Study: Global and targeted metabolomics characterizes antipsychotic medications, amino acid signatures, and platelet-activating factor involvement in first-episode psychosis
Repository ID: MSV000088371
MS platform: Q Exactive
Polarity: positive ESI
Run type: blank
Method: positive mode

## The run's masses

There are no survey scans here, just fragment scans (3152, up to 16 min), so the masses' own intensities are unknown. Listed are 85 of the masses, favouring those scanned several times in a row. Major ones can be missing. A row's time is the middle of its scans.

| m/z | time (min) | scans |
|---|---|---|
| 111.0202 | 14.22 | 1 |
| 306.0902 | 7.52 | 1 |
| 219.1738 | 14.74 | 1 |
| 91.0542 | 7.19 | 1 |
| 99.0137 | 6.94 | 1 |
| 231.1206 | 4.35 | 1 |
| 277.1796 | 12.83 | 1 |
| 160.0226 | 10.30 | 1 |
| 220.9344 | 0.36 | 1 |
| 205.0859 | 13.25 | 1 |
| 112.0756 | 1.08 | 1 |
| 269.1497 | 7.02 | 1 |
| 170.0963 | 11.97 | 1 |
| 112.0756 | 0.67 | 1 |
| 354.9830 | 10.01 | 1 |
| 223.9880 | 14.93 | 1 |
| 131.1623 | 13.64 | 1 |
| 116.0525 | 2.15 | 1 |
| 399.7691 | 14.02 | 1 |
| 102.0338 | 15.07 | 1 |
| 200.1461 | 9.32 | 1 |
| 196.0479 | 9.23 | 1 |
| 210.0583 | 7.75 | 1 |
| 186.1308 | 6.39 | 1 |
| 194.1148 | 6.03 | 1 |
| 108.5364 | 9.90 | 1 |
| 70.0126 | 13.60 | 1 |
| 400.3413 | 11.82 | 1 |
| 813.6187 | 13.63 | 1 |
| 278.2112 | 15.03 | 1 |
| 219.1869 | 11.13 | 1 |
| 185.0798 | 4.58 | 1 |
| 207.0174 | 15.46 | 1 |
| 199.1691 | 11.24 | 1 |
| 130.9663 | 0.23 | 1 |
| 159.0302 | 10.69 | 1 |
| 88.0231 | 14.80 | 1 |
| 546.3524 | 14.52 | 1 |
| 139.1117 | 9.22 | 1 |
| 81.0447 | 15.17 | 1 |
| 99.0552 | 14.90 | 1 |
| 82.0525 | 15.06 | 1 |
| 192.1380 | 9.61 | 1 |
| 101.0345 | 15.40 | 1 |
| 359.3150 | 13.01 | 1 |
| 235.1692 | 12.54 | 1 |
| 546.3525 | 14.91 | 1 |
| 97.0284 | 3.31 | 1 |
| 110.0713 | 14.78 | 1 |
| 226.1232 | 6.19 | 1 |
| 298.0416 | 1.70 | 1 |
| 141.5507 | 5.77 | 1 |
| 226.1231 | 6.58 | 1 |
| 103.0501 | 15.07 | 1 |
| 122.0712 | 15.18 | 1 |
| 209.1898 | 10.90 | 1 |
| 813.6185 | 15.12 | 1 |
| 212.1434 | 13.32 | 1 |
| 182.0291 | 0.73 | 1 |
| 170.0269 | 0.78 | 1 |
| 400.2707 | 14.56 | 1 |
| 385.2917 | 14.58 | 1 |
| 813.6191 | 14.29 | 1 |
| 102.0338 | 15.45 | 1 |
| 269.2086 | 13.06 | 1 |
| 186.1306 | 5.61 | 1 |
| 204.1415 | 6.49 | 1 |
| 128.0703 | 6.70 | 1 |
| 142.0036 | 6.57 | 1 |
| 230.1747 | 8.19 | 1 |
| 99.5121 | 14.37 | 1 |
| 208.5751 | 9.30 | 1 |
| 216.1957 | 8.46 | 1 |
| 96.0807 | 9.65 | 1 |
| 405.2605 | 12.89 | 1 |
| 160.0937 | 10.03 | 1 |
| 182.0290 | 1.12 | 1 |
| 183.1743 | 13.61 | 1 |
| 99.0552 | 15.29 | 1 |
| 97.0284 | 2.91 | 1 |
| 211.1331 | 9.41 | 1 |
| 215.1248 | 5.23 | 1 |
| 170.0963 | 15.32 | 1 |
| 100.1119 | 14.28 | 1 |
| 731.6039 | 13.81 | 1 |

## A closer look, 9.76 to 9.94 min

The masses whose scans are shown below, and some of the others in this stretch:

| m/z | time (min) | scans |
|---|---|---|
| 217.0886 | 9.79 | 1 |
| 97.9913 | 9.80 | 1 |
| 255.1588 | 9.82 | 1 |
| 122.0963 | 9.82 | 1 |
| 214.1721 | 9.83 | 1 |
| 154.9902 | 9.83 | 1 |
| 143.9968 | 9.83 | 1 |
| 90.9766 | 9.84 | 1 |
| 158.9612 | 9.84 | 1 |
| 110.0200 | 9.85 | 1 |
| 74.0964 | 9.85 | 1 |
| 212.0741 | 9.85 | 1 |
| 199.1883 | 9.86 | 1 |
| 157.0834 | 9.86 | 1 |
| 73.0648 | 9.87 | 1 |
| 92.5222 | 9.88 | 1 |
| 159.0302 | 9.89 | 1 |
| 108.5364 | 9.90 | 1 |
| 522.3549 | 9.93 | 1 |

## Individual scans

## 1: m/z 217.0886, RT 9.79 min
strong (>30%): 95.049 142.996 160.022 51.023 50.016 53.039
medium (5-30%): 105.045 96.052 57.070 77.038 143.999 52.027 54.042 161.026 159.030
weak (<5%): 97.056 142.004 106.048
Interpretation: Fragments with one fitting formula: 57.070 C4H9+, 53.039 C4H5+, 51.023 C4H3+.

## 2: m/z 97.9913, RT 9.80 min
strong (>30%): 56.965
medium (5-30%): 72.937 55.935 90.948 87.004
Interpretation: Likely inorganic or metal-containing ion.

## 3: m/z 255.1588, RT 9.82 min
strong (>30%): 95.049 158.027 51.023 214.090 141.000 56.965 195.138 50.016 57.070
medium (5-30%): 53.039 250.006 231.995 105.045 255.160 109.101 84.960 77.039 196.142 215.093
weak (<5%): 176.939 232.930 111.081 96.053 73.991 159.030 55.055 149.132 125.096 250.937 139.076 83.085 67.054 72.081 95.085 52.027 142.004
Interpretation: Ion C14H23O4+, likely [M+H]+ of C14H22O4; structure open.
Peak assignments: m/z 255.160 C14H23O4+ precursor | m/z 195.138 C12H19O2+ (loss of C2H4O2) | m/z 111.081 C7H11O+ | m/z 109.101 C8H13+ | m/z 95.049 C6H7O+ | m/z 77.039 C6H5+ | m/z 57.070 C4H9+ | m/z 53.039 C4H5+ | m/z 51.023 C4H3+ | m/z 50.016 C4H2+•

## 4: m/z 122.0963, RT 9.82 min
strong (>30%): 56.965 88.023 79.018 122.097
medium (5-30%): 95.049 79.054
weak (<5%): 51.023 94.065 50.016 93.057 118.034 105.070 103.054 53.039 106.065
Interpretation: Ion formula probably C8H12N+. The call may need more than this one scan. Some main peaks are unassigned, so the spectrum may be mixed.

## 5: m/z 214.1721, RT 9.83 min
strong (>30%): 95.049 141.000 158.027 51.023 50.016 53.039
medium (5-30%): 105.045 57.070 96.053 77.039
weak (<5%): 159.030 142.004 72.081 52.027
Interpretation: No annotation.

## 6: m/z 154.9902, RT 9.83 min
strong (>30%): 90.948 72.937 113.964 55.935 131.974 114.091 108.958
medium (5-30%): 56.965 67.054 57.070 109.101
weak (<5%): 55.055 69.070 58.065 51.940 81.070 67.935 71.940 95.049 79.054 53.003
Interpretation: Likely inorganic or metal-containing ion.

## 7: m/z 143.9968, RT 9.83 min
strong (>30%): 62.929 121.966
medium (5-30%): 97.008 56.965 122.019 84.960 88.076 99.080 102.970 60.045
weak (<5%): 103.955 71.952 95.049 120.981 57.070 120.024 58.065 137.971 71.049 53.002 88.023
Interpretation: Likely inorganic or metal-containing ion.

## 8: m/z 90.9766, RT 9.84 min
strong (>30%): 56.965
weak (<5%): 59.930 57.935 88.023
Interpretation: Likely salt cluster ion. A better scan would help confirm this.

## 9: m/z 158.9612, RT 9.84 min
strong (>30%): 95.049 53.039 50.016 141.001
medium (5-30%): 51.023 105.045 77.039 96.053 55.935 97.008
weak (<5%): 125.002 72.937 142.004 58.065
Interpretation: No annotation.

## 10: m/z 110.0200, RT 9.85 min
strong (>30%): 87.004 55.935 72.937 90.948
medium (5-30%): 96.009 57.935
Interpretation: Likely inorganic or metal-containing ion.

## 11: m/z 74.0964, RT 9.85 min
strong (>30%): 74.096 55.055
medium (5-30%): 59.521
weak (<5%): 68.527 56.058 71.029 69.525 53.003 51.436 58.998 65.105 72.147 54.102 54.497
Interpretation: Ion formula probably C4H12N+.

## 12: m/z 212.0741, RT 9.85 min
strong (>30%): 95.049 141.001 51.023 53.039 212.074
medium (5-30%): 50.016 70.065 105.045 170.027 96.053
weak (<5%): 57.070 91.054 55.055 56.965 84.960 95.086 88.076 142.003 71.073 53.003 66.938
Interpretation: Ion formula probably C10H14NO2S+.
Candidates for C10H13NO2S [M+H]+, with the chance of each: 44% 1-(benzenesulfonyl)pyrrolidine, O=S(=O)(c1ccccc1)N1CCCC1 | 56% not listed
Peak assignments: m/z 212.074 C10H14NO2S+ precursor | m/z 170.027 C7H8NO2S+ (loss of C3H6) | m/z 141.001 C6H5O2S+ (loss of C4H9N) | m/z 95.049 C6H7O+ | m/z 91.054 C7H7+ | m/z 70.065 C4H8N+ | m/z 57.070 C4H9+ | m/z 55.055 C4H7+ | m/z 53.039 C4H5+ | m/z 51.023 C4H3+ | m/z 50.016 C4H2+•

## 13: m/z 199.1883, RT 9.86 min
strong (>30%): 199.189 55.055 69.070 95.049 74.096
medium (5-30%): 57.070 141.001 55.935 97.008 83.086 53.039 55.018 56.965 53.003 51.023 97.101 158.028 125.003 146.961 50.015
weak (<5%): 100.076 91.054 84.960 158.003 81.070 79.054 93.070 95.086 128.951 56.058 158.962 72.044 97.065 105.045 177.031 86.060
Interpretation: Ion C12H24NO+, likely [M+H]+ of C12H23NO; structure open. The selected precursor is its M+1 isotope peak.

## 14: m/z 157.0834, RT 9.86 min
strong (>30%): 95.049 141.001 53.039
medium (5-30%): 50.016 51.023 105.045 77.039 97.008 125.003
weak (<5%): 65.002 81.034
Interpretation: Ion formula probably C6H14NaO3+. The call may need more than this one scan.

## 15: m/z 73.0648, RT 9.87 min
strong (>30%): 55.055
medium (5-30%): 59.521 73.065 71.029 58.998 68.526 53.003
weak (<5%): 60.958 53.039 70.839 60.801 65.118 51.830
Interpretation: Ion C4H9O+, likely [M+H]+ of C4H8O; structure open.
Candidates for C4H8O [M+H]+, with the chance of each: 26% 2-methylpropanal, CC(C)C=O | 14% Butanone, CCC(C)=O | 13% Butanal, CCCC=O | 5% Tetrahydrofuran, C1CCOC1 | 42% not listed
Peak assignments: m/z 73.065 C4H9O+ precursor | m/z 55.055 C4H7+ (loss of H2O)

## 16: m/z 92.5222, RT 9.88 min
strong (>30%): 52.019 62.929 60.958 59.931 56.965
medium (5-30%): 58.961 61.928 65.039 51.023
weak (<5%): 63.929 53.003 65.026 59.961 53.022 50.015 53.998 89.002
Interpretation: Unknown.

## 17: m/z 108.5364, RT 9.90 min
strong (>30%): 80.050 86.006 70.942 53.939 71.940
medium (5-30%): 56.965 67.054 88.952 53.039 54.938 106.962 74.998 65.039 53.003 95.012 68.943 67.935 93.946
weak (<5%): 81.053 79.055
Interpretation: Unassigned.

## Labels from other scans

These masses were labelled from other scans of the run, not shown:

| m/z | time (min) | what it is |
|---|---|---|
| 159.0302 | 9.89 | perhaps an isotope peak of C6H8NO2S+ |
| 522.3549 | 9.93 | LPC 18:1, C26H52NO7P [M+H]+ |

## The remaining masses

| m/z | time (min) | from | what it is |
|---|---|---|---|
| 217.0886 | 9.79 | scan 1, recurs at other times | unknown (perhaps background, or a peak's tail) |
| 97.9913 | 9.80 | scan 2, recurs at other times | probably an inorganic or metal-containing ion (perhaps background, or a peak's tail) |
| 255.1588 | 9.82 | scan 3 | probably C14H22O4 [M+H]+ |
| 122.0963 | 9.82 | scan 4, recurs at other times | tentatively C8H12N+ (the spectrum may be mixed) (perhaps background, or a peak's tail) |
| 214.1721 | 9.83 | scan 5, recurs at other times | unknown (perhaps background, or a peak's tail) |
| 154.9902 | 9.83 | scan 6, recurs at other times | probably an inorganic or metal-containing ion (perhaps background, or a peak's tail) |
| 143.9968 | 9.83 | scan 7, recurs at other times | probably an inorganic or metal-containing ion (perhaps background, or a peak's tail) |
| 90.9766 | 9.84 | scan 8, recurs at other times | probably a salt cluster ion (perhaps background, or a peak's tail) |
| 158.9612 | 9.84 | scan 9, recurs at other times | unknown (perhaps background, or a peak's tail) |
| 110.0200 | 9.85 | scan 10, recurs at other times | probably an inorganic or metal-containing ion (perhaps background, or a peak's tail) |
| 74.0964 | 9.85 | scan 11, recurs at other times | tentatively C4H12N+ (perhaps background, or a peak's tail) |
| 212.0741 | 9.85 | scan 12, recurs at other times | tentatively C10H14NO2S+ (perhaps background, or a peak's tail) |
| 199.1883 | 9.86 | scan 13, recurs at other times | perhaps an isotope peak of C12H24NO+ (perhaps background, or a peak's tail) |
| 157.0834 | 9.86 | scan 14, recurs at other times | tentatively C6H14NaO3+ (perhaps background, or a peak's tail) |
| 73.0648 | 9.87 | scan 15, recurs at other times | probably C4H8O [M+H]+ (perhaps background, or a peak's tail) |
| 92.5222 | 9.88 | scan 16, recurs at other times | unknown (perhaps background, or a peak's tail) |
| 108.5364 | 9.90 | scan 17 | unknown |